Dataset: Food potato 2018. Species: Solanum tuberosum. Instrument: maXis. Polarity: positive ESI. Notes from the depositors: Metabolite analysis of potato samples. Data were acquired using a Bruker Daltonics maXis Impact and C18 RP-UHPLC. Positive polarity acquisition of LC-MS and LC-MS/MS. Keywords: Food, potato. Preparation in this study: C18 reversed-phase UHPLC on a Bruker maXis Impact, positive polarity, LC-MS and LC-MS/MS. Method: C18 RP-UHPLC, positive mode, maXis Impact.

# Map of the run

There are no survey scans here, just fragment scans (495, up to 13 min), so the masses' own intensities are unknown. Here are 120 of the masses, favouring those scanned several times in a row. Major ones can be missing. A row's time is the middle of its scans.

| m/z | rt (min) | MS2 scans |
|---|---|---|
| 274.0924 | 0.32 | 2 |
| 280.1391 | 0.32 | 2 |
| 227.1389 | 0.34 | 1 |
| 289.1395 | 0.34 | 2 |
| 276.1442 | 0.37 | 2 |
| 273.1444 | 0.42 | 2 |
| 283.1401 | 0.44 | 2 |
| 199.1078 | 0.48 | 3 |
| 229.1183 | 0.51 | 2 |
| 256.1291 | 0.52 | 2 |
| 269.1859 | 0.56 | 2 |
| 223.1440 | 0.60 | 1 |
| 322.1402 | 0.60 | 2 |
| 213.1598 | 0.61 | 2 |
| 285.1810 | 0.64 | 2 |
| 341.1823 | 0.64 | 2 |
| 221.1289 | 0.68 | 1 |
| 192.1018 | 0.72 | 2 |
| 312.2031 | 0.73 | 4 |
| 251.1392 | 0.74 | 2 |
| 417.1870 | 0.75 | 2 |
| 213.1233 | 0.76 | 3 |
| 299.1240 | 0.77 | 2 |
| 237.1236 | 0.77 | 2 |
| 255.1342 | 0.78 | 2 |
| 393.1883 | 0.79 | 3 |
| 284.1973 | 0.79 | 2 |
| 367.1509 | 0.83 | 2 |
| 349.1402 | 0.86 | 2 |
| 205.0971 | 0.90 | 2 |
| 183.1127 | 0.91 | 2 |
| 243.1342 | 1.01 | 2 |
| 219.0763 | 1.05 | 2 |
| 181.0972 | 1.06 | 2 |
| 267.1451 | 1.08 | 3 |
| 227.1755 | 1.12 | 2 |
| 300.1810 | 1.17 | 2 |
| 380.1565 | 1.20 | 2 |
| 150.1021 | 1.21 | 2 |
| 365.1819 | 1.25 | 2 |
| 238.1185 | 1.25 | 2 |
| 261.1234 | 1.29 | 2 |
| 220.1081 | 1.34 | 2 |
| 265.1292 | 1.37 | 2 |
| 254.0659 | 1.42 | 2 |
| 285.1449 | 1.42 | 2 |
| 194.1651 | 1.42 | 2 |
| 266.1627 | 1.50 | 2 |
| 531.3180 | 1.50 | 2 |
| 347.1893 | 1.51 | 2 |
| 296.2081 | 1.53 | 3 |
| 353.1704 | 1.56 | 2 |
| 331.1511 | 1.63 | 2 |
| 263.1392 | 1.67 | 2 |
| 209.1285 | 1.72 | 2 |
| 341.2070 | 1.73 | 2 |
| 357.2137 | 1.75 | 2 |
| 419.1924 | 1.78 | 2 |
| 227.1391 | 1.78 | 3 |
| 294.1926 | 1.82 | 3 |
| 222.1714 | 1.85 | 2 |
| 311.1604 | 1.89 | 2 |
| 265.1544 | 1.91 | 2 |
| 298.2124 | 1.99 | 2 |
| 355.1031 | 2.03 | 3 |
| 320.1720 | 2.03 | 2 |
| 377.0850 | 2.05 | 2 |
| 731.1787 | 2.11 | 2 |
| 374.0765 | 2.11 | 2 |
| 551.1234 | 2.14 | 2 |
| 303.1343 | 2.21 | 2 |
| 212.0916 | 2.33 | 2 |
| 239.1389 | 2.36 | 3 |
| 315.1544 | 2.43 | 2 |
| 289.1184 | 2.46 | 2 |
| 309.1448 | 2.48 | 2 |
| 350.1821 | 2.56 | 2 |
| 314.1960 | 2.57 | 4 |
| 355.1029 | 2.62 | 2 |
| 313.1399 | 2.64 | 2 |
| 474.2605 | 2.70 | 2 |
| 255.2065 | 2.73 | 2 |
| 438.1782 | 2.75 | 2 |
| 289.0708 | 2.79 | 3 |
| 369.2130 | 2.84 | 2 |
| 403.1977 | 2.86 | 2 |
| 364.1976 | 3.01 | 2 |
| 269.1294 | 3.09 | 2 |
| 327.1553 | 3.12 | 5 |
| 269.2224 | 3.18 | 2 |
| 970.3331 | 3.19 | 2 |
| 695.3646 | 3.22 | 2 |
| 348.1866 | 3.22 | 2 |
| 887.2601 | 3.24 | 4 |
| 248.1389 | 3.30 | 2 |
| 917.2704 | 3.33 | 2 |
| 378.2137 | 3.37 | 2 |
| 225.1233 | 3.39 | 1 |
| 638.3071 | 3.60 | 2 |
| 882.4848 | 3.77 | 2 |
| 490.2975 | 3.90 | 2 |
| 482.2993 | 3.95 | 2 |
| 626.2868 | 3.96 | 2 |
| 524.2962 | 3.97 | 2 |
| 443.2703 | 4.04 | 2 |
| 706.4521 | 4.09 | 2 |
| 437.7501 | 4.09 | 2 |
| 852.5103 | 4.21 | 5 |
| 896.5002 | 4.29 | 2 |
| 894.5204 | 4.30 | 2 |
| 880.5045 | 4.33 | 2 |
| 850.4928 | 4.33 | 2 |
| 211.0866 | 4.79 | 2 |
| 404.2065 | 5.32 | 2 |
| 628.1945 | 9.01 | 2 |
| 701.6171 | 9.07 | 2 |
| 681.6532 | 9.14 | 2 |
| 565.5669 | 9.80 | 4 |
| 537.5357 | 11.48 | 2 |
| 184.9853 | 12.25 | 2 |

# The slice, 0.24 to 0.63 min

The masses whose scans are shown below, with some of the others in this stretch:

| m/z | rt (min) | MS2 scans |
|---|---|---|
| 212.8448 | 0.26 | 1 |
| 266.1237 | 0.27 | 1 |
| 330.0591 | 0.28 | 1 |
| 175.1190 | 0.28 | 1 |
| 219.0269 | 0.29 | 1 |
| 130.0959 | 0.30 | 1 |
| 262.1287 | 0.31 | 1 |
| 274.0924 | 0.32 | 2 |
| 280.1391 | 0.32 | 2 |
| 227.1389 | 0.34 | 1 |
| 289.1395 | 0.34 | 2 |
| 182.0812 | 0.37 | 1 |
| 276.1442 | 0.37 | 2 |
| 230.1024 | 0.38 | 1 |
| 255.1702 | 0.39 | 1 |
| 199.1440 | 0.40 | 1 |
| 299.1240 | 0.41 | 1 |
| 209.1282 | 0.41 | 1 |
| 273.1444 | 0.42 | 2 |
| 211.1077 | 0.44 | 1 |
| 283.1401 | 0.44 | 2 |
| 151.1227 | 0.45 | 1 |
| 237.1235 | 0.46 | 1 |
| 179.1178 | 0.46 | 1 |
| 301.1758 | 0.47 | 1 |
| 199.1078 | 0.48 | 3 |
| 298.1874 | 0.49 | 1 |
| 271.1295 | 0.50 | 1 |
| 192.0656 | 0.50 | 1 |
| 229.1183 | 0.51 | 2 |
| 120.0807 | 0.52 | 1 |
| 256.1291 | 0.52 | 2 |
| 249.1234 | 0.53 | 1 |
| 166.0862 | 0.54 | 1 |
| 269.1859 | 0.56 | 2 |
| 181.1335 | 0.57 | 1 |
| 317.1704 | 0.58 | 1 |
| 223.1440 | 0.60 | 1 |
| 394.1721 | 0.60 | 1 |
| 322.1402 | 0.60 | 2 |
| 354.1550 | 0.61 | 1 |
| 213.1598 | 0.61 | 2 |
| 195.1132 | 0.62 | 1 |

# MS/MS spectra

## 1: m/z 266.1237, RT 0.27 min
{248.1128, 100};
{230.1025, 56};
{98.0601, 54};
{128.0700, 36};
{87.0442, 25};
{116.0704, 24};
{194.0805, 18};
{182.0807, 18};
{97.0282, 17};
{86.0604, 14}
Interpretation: The ion is C10H20NO7+. Estimated probability 1.00. Likely class: Carboxylic acids and derivatives.
Annotated peaks:
86.0604 C4H8NO+ (loss of C6H12O6)
87.0442 C4H7O2+ (loss of C6H13NO5)
97.0282 C5H5O2+
98.0601 C5H8NO+ (loss of C5H12O6)
116.0704 C5H10NO2+ (loss of C5H10O5)
128.0700 C6H10NO2+ (loss of C4H10O5)
182.0807 C9H12NO3+
194.0805 C10H12NO3+
230.1025 C10H16NO5+ (loss of 2 H2O)
248.1128 C10H18NO6+ (loss of H2O)

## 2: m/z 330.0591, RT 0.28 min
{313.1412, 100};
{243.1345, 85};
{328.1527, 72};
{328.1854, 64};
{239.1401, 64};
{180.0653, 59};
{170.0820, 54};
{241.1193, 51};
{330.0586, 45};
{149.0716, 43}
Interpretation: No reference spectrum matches. No formula scored well.

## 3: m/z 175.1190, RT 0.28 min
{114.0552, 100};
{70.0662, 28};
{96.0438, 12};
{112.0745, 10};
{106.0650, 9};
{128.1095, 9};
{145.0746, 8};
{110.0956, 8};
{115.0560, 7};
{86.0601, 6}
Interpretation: Tentatively Arginine, NC(N)=NCCCC(N)C(=O)O (C6H14N4O2, [M+H]+). Estimated probability 0.60. Likely class: Carboxylic acids and derivatives. This scan alone may not settle the call.
Annotated peaks:
86.0601 C4H8NO+ (loss of C2H7N3O)
96.0438 C5H6NO+
114.0552 C5H8NO2+ (loss of CH7N3)
Candidates for C6H14N4O2 [M+H]+, with the chance of each:
Arginine, NC(N)=NCCCC(N)C(=O)O 60%
2-amino-5-(hydrazinylmethylideneamino)pentanoic acid, NNC=NCCCC(N)C(=O)O 6%
not listed 34%

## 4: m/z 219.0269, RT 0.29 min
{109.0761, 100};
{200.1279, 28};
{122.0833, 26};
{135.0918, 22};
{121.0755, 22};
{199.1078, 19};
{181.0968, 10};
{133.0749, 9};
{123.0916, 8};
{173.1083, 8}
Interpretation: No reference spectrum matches. No formula scored well.

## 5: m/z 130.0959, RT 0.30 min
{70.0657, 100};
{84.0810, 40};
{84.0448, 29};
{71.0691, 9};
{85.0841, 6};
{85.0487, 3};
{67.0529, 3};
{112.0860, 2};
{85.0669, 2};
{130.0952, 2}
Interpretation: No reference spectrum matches. No formula scored well. Fragments with one fitting formula: 84.0810 C5H10N+, 84.0448 C4H6NO+.

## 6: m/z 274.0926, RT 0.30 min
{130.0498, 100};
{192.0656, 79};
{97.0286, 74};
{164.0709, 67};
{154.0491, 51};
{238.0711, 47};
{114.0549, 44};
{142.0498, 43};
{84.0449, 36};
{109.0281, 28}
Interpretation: C11H16NO7+; most likely C11H15NO7 as [M+H]+. No structure assigned. Estimated probability 0.71.
Annotated peaks:
84.0449 C4H6NO+ (loss of C7H10O6)
97.0286 C5H5O2+ (loss of C6H11NO5)
109.0281 C6H5O2+ (loss of C5H11NO5)
114.0549 C5H8NO2+ (loss of C6H8O5)
130.0498 C5H8NO3+ (loss of C6H8O4)
142.0498 C6H8NO3+ (loss of C5H8O4)
154.0491 C7H8NO3+ (loss of C4H8O4)
164.0709 C9H10NO2+ (loss of C2H6O5)
192.0656 C10H10NO3+
238.0711 C11H12NO5+ (loss of 2 H2O)
Candidates for C11H17NO8 [M+H-H2O]+, with the chance of each:
O=C(O)C1CCC(=O)N1CC1(O)OCC(O)C(O)C1O 8%
N-Fructosyl pyroglutamate, O=C(O)C1CCC(=O)N1CC1(O)OC(CO)C(O)C1O 7%
not listed 85%

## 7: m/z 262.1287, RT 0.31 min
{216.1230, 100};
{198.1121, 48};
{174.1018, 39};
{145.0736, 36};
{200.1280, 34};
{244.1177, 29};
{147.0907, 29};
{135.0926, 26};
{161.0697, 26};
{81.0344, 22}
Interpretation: C11H20NO6+; most likely C11H19NO6 as [M+H]+. No structure assigned. Estimated probability 0.72. Likely class: Carboxylic acids and derivatives.
Annotated peaks:
198.1121 C10H16NO3+ (loss of CH2O2 + H2O)
200.1280 C10H18NO3+ (loss of CH2O3)
216.1230 C10H18NO4+ (loss of CH2O2)
244.1177 C11H18NO5+ (loss of H2O)

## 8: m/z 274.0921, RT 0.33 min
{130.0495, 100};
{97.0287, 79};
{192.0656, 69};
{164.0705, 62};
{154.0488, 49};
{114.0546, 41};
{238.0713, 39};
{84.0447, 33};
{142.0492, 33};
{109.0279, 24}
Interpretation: C11H16NO7+; most likely C11H15NO7 as [M+H]+. No structure assigned. Estimated probability 0.73. Likely class: Carboxylic acids and derivatives.
Annotated peaks:
84.0447 C4H6NO+ (loss of C7H10O6)
97.0287 C5H5O2+ (loss of C6H11NO5)
109.0279 C6H5O2+ (loss of C5H11NO5)
114.0546 C5H8NO2+ (loss of C6H8O5)
130.0495 C5H8NO3+ (loss of C6H8O4)
142.0492 C6H8NO3+ (loss of C5H8O4)
154.0488 C7H8NO3+ (loss of C4H8O4)
164.0705 C9H10NO2+ (loss of C2H6O5)
192.0656 C10H10NO3+
238.0713 C11H12NO5+ (loss of 2 H2O)
Candidates for C11H17NO8 [M+H-H2O]+, with the chance of each:
O=C(O)C1CCC(=O)N1CC1(O)OCC(O)C(O)C1O 8%
N-Fructosyl pyroglutamate, O=C(O)C1CCC(=O)N1CC1(O)OC(CO)C(O)C1O 7%
not listed 85%

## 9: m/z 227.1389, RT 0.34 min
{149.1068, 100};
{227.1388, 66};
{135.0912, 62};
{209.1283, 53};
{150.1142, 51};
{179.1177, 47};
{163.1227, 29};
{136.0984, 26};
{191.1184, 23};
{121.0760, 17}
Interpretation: C11H19N2O3+; most likely C11H18N2O3 as [M+H]+. No structure assigned. Estimated probability 0.99.
Annotated peaks:
121.0760 C7H9N2+ (loss of C4H10O3)
135.0912 C8H11N2+ (loss of C3H8O3)
136.0984 C8H12N2+•
149.1068 C9H13N2+ (loss of C2H6O3)
150.1142 C9H14N2+•
163.1227 C10H15N2+ (loss of CH2O2 + H2O)
179.1177 C10H15N2O+ (loss of CH4O2)
191.1184 C11H15N2O+ (loss of 2 H2O)
209.1283 C11H17N2O2+ (loss of H2O)
227.1388 C11H19N2O3+ (precursor)

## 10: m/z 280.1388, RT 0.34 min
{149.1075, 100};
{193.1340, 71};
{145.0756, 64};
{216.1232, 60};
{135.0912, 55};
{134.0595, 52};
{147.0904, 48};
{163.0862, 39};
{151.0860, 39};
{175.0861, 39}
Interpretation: The ion is C11H22NO7+. This scan alone may not settle the call. Some main peaks are unassigned, so the spectrum may be mixed.

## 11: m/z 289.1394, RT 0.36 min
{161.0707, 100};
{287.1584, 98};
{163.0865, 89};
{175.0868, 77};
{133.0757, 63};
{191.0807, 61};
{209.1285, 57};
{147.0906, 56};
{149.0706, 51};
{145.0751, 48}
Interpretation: Tentatively 1-[5-(3,4-dihydroxybutyl)pyrazin-2-yl]butane-1,2,3,4-tetrol, OCC(O)CCc1cnc(C(O)C(O)C(O)CO)cn1 or a related isomer (C12H20N2O6, [M+H]+). Estimated probability 0.50. Likely class: Diazines.
Annotated peaks:
133.0757 C8H9N2+
145.0751 C9H9N2+
147.0906 C9H11N2+
149.0706 C8H9N2O+
161.0707 C9H9N2O+
163.0865 C9H11N2O+
175.0868 C10H11N2O+
191.0807 C10H11N2O2+
209.1285 C11H17N2O2+ (loss of CH4O4)

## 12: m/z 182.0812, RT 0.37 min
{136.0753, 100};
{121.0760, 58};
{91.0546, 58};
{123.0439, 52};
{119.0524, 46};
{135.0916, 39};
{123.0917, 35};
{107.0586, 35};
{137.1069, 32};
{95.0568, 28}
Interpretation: The ion is C9H12NO3+.

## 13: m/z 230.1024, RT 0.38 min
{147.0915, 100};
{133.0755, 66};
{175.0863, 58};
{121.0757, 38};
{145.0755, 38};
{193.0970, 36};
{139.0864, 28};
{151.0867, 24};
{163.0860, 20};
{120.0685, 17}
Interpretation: Tentative composition C10H16NO5+. This spectrum alone may not be enough to confirm it. Some main peaks are unassigned, so the spectrum may be mixed.

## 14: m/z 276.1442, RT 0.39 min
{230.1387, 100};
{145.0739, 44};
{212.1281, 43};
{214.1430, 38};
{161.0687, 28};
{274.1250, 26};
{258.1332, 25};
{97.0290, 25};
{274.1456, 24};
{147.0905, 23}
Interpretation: The ion is C12H22NO6+. Estimated probability 0.98. Likely class: Carboxylic acids and derivatives.
Annotated peaks:
97.0290 C5H5O2+ (loss of C7H17NO4)
212.1281 C11H18NO3+ (loss of CH2O2 + H2O)
214.1430 C11H20NO3+ (loss of CH2O3)
230.1387 C11H20NO4+ (loss of CH2O2)
258.1332 C12H20NO5+ (loss of H2O)

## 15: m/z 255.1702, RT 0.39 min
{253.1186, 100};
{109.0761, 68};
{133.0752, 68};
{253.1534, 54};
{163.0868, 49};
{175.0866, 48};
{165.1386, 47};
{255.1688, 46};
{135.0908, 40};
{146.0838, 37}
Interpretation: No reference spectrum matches. No formula scored well. Fragments with one fitting formula: 165.1386 C10H17N2+, 135.0908 C8H11N2+, 109.0761 C6H9N2+.

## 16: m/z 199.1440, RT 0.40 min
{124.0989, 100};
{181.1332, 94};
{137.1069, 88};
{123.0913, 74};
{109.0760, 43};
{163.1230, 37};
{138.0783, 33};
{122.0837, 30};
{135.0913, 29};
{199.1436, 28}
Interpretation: The ion is C10H19N2O2+. Estimated probability 0.99.
Annotated peaks:
109.0760 C6H9N2+ (loss of C4H10O2)
122.0837 C7H10N2+•
123.0913 C7H11N2+ (loss of C3H8O2)
135.0913 C8H11N2+
137.1069 C8H13N2+ (loss of C2H6O2)
138.0783 C7H10N2O+•
163.1230 C10H15N2+ (loss of 2 H2O)
181.1332 C10H17N2O+ (loss of H2O)
199.1436 C10H19N2O2+ (precursor)

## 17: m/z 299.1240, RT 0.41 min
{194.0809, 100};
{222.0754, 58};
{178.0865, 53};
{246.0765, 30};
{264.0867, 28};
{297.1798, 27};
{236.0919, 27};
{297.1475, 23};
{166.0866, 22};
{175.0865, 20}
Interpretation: Tentative composition C13H19N2O6+. Estimated probability 0.81.
Annotated peaks:
166.0866 C9H12NO2+ (loss of C4H7NO4)
175.0865 C10H11N2O+ (loss of C3H8O5)
178.0865 C10H12NO2+ (loss of C3H7NO4)
194.0809 C10H12NO3+ (loss of C3H7NO3)
222.0754 C11H12NO4+ (loss of C2H7NO2)
236.0919 C12H14NO4+ (loss of CH5NO2)
246.0765 C13H12NO4+ (loss of 2 H2O + NH3)
264.0867 C13H14NO5+ (loss of H2O + NH3)

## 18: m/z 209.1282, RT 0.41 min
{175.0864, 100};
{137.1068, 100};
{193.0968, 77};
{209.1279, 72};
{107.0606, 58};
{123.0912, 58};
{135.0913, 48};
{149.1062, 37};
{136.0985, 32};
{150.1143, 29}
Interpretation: Appears at about the same time as scan 9, and together they fit one molecule, C11H18N2O3, as [M+H]+ there and [M+H-H2O]+ here. That would make the ion C11H17N2O2+.
Annotated peaks:
107.0606 C6H7N2+ (loss of C5H10O2)
123.0912 C7H11N2+ (loss of C4H6O2)
135.0913 C8H11N2+ (loss of C3H6O2)
136.0985 C8H12N2+•
137.1068 C8H13N2+ (loss of C3H4O2)
149.1062 C9H13N2+ (loss of C2H4O2)
150.1143 C9H14N2+•
175.0864 C10H11N2O+
193.0968 C10H13N2O2+ (loss of CH4)
209.1279 C11H17N2O2+ (precursor)

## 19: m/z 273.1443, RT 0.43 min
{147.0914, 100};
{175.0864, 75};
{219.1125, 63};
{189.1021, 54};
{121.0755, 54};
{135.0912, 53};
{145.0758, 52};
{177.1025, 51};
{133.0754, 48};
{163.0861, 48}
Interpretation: C12H21N2O5+; most likely C12H20N2O5 as [M+H]+. No structure assigned. Estimated probability 0.98. Likely class: Diazines.
Annotated peaks:
121.0755 C7H9N2+ (loss of C5H12O5)
133.0754 C8H9N2+
135.0912 C8H11N2+ (loss of C4H10O5)
145.0758 C9H9N2+
147.0914 C9H11N2+
163.0861 C9H11N2O+
175.0864 C10H11N2O+
177.1025 C10H13N2O+
189.1021 C11H13N2O+
219.1125 C12H15N2O2+ (loss of 3 H2O)
Candidates for C12H20N2O5 [M+H]+, with the chance of each:
4-[5-(3,4-dihydroxybutyl)pyrazin-2-yl]butane-1,2,3-triol, OCC(O)CCc1cnc(CC(O)C(O)CO)cn1 18%
not listed 82%

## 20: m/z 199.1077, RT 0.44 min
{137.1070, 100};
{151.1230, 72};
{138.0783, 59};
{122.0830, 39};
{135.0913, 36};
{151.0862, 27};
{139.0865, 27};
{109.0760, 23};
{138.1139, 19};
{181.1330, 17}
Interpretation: The ion is C9H15N2O3+. Estimated probability 0.99.
Annotated peaks:
109.0760 C6H9N2+ (loss of C3H6O3)
122.0830 C7H10N2+•
135.0913 C8H11N2+ (loss of CH2O2 + H2O)
137.1070 C8H13N2+ (loss of CH2O3)
138.0783 C7H10N2O+•
139.0865 C7H11N2O+ (loss of C2H4O2)
151.0862 C8H11N2O+ (loss of CH4O2)

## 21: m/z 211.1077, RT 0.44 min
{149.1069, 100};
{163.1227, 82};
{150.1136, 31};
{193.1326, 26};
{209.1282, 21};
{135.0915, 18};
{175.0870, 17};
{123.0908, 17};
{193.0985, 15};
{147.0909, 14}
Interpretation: C10H15N2O3+; most likely C10H14N2O3 as [M+H]+. No structure assigned. Estimated probability 0.85.
Annotated peaks:
123.0908 C7H11N2+ (loss of C3H4O3)
135.0915 C8H11N2+ (loss of C2H4O3)
147.0909 C9H11N2+ (loss of CH2O2 + H2O)
149.1069 C9H13N2+ (loss of CH2O3)
175.0870 C10H11N2O+ (loss of 2 H2O)

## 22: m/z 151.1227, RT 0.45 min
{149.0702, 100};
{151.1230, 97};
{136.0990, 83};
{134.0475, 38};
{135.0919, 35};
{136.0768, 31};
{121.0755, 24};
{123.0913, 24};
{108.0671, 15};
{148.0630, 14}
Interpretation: C9H15N2+; most likely C9H14N2 as [M+H]+. No structure assigned.

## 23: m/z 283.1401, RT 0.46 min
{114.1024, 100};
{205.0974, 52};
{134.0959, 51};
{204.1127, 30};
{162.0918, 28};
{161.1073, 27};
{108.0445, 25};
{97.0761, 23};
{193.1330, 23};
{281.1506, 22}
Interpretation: C12H19N4O4+; most likely C12H18N4O4 as [M+H]+. No structure assigned. This scan alone may not settle the call. Estimated probability 0.85.
Annotated peaks:
97.0761 C5H9N2+ (loss of C7H10N2O4)
108.0445 C6H6NO+ (loss of C6H13N3O3)
114.1024 C5H12N3+ (loss of C7H7NO4)
134.0959 C9H12N+ (loss of C3H7N3O4)
161.1073 C10H13N2+ (loss of C2H6N2O4)
162.0918 C10H12NO+ (loss of C2H7N3O3)
193.1330 C11H17N2O+ (loss of CH2N2O3)
204.1127 C11H14N3O+ (loss of CH5NO3)
205.0974 C11H13N2O2+ (loss of CH6N2O2)

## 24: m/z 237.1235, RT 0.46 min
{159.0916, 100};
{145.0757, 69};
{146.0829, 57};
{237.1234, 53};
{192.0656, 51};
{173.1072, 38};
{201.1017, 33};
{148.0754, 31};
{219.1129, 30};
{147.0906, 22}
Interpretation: Appears at about the same time as scan 19, and together they fit one molecule, C12H20N2O5, as [M+H]+ there and [M+H-2H2O]+ here. That would make the ion C12H17N2O3+.
Annotated peaks:
145.0757 C9H9N2+ (loss of C3H8O3)
146.0829 C9H10N2+•
147.0906 C9H11N2+ (loss of C3H6O3)
148.0754 C9H10NO+ (loss of C3H7NO2)
159.0916 C10H11N2+ (loss of C2H6O3)
173.1072 C11H13N2+ (loss of CH2O2 + H2O)
192.0656 C10H10NO3+ (loss of C2H7N)
201.1017 C12H13N2O+ (loss of 2 H2O)
219.1129 C12H15N2O2+ (loss of H2O)
237.1234 C12H17N2O3+ (precursor)

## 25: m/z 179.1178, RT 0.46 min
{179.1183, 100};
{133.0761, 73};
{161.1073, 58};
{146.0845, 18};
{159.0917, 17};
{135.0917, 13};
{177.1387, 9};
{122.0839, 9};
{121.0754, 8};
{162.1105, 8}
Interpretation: The ion is C10H15N2O+. Estimated probability 0.99.
Annotated peaks:
121.0754 C7H9N2+ (loss of C3H6O)
122.0839 C7H10N2+•
133.0761 C8H9N2+ (loss of C2H6O)
135.0917 C8H11N2+ (loss of C2H4O)
146.0845 C9H10N2+•
161.1073 C10H13N2+ (loss of H2O)
179.1183 C10H15N2O+ (precursor)

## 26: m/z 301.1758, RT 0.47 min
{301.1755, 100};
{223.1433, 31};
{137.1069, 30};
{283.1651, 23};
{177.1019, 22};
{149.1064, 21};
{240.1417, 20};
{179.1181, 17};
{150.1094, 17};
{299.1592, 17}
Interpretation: Tentative composition C14H25N2O5+. Estimated probability 0.54.
Annotated peaks:
137.1069 C8H13N2+ (loss of C6H12O5)
149.1064 C9H13N2+ (loss of C5H12O5)
179.1181 C10H15N2O+ (loss of C4H10O4)
223.1433 C12H19N2O2+ (loss of C2H6O3)
283.1651 C14H23N2O4+ (loss of H2O)
301.1755 C14H25N2O5+ (precursor)
Candidates for C14H24N2O5 [M+H]+, with the chance of each:
CC12CN3CC(C)(CN(C1)C3C(O)C(O)C(O)CO)C2=O 23%
not listed 77%

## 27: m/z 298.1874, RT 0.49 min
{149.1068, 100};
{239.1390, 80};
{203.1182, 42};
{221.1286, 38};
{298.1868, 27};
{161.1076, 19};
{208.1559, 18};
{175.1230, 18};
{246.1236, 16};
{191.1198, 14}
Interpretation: Tentative composition C13H24N5O3+. Estimated probability 0.51.
Annotated peaks:
149.1068 C9H13N2+ (loss of C4H11N3O3)
161.1076 C10H13N2+ (loss of C3H11N3O3)
175.1230 C11H15N2+ (loss of C2H9N3O3)
203.1182 C12H15N2O+
208.1559 C10H18N5+ (loss of C3H6O3)
221.1286 C12H17N2O2+ (loss of CH7N3O)
239.1390 C12H19N2O3+ (loss of CH5N3)
298.1868 C13H24N5O3+ (precursor)

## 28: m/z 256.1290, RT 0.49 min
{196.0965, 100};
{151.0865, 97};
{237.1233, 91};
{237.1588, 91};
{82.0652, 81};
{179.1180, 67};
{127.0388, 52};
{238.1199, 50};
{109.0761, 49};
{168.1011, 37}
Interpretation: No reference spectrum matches. No formula scored well. Fragments with one fitting formula: 151.0865 C8H11N2O+, 127.0388 C6H7O3+, 109.0761 C6H9N2+, 82.0652 C5H8N+.

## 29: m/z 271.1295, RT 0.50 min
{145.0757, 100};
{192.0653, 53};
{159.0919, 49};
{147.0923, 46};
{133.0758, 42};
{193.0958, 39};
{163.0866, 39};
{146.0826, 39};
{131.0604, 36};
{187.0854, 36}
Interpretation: C12H19N2O5+; most likely C12H18N2O5 as [M+H]+. No structure assigned. Estimated probability 0.84.
Annotated peaks:
131.0604 C8H7N2+
133.0758 C8H9N2+ (loss of C4H10O5)
145.0757 C9H9N2+
146.0826 C9H10N2+•
147.0923 C9H11N2+ (loss of C3H8O5)
159.0919 C10H11N2+
163.0866 C9H11N2O+ (loss of C3H8O4)
187.0854 C11H11N2O+
192.0653 C10H10NO3+
193.0958 C10H13N2O2+ (loss of C2H6O3)
Candidates, with the chance of each:
OCC(O)C=Cc1cnc(CC(O)C(O)CO)cn1 as [M+H]+ 43%
4-[6-(2,3,4-trihydroxybutyl)pyrazin-2-yl]butane-1,2,3-triol, OCC(O)C(O)Cc1cncc(CC(O)C(O)CO)n1 as [M+H-H2O]+ 6%
not listed 51%

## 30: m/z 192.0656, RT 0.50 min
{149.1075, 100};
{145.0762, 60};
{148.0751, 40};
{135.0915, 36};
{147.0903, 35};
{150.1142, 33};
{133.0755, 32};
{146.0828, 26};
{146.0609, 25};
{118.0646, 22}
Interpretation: Tentative composition C10H10NO3+. Some main peaks are unassigned, so the spectrum may be mixed.

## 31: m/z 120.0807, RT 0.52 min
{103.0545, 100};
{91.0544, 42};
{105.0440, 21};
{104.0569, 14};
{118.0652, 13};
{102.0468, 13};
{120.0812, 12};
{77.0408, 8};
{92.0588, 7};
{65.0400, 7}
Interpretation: The ion is C8H10N+. Estimated probability 1.00.
Annotated peaks:
91.0544 C7H7+ (loss of CH3N)
102.0468 C8H6+•
103.0545 C8H7+ (loss of NH3)
120.0812 C8H10N+ (precursor)

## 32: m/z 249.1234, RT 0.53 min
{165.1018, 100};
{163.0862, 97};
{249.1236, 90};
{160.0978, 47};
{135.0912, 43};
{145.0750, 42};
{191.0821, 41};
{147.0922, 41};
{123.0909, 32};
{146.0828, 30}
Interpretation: Tentative composition C13H17N2O3+. This spectrum alone may not be enough to confirm it. Estimated probability 0.68.
Annotated peaks:
123.0909 C7H11N2+ (loss of C6H6O3)
135.0912 C8H11N2+ (loss of C5H6O3)
145.0750 C9H9N2+ (loss of C4H8O3)
146.0828 C9H10N2+•
147.0922 C9H11N2+ (loss of C4H6O3)
163.0862 C9H11N2O+ (loss of C4H6O2)
165.1018 C9H13N2O+ (loss of C4H4O2)
191.0821 C10H11N2O2+ (loss of C3H6O)
249.1236 C13H17N2O3+ (precursor)

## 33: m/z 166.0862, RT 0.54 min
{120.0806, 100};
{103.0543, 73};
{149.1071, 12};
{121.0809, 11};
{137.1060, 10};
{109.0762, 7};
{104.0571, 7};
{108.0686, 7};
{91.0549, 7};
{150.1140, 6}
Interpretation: C9H12NO2+; most likely C9H11NO2 as [M+H]+. No structure assigned. Estimated probability 0.90.
Annotated peaks:
91.0549 C7H7+ (loss of C2H5NO2)
103.0543 C8H7+ (loss of CH5NO2)
120.0806 C8H10N+ (loss of CH2O2)
Candidates for C9H11NO2 [M+H]+, with the chance of each:
Phenylalanine, NC(Cc1ccccc1)C(=O)O 10%
not listed 90%

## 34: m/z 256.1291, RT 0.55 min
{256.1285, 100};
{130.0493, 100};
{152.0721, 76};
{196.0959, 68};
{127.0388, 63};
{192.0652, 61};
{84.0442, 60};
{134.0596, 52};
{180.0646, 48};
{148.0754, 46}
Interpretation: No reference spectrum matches. No formula scored well. Fragments with one fitting formula: 130.0493 C5H8NO3+, 127.0388 C6H7O3+, 84.0442 C4H6NO+.

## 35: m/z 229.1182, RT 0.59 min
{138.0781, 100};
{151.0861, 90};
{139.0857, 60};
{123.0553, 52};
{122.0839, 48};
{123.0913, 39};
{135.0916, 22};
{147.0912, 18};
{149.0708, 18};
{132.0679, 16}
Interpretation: C10H17N2O4+; most likely C10H16N2O4 as [M+H]+. No structure assigned. Estimated probability 1.00. Likely class: Diazines.
Annotated peaks:
122.0839 C7H10N2+•
123.0553 C6H7N2O+ (loss of C4H10O3)
123.0913 C7H11N2+ (loss of C3H6O4)
132.0679 C8H8N2+•
135.0916 C8H11N2+ (loss of C2H6O4)
138.0781 C7H10N2O+•
139.0857 C7H11N2O+ (loss of C3H6O3)
147.0912 C9H11N2+
149.0708 C8H9N2O+
151.0861 C8H11N2O+ (loss of C2H6O3)
Candidates for C10H16N2O4 [M+H]+, with the chance of each:
1-(5-ethylpyrazin-2-yl)butane-1,2,3,4-tetrol, CCc1cnc(C(O)C(O)C(O)CO)cn1 18%
1-(6-ethylpyrazin-2-yl)butane-1,2,3,4-tetrol, CCc1cncc(C(O)C(O)C(O)CO)n1 14%
1-(5,6-dimethylpyrazin-2-yl)butane-1,2,3,4-tetrol, Cc1ncc(C(O)C(O)C(O)CO)nc1C 4%
not listed 64%

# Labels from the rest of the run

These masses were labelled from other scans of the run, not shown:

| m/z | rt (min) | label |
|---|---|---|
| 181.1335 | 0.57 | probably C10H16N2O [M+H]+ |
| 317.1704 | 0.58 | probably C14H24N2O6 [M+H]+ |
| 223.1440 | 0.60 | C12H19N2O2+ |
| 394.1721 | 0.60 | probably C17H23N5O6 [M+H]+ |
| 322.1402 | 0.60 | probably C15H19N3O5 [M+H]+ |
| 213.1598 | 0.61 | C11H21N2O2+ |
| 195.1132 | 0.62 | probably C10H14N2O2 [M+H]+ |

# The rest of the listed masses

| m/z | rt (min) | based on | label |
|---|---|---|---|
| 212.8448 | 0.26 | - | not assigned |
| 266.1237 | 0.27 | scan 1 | C10H20NO7+ |
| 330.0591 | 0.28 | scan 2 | not assigned |
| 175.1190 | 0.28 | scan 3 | tentatively Arginine, C6H14N4O2 [M+H]+ |
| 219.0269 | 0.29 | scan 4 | not assigned |
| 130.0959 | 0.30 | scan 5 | not assigned |
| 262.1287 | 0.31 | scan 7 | probably C11H19NO6 [M+H]+ |
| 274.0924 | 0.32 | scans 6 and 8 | probably C11H15NO7 [M+H]+ |
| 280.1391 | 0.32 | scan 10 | probably C11H22NO7+ (the spectrum may be mixed) |
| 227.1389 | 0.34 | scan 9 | probably C11H18N2O3 [M+H]+ |
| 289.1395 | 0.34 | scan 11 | tentatively 1-[5-(3,4-dihydroxybutyl)pyrazin-2-yl]butane-1,2,3,4-tetrol or an isomer, C12H20N2O6 [M+H]+ |
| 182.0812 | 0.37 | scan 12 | probably C9H12NO3+ |
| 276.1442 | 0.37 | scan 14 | C12H22NO6+ |
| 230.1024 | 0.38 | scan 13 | tentatively C10H16NO5+ (the spectrum may be mixed) |
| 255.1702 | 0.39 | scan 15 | not assigned |
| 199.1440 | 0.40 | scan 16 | C10H19N2O2+ |
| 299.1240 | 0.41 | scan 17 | tentatively C13H19N2O6+ |
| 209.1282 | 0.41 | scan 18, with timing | probably [M+H-H2O]+ of the molecule that gives 227.1389 (C11H18N2O3) |
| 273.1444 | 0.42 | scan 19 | probably C12H20N2O5 [M+H]+ |
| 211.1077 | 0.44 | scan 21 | probably C10H14N2O3 [M+H]+ |
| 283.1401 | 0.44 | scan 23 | probably C12H18N4O4 [M+H]+ |
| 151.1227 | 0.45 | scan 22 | probably C9H14N2 [M+H]+ |
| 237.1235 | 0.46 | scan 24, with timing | probably [M+H-2H2O]+ of the molecule that gives 273.1444 (C12H20N2O5) |
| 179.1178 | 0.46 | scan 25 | C10H15N2O+ |
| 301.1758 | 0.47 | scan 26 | tentatively C14H25N2O5+ |
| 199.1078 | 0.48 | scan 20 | C9H15N2O3+ |
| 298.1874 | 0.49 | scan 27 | tentatively C13H24N5O3+ |
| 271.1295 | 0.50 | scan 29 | probably C12H18N2O5 [M+H]+ |
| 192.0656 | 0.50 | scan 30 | tentatively C10H10NO3+ (the spectrum may be mixed) |
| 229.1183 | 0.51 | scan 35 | probably C10H16N2O4 [M+H]+ |
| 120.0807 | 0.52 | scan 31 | C8H10N+ |
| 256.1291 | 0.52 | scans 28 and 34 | not assigned |
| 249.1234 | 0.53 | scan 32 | tentatively C13H17N2O3+ |
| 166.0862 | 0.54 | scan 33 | probably C9H11NO2 [M+H]+ |
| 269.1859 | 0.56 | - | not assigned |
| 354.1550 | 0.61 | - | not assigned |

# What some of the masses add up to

- At 0.34 min, 2 masses probably come from one molecule, C11H18N2O3: 227.1389 [M+H]+ and 209.1282 [M+H-H2O]+.
- At 0.42 min, 2 masses probably come from one molecule, C12H20N2O5: 273.1444 [M+H]+ and 237.1235 [M+H-2H2O]+.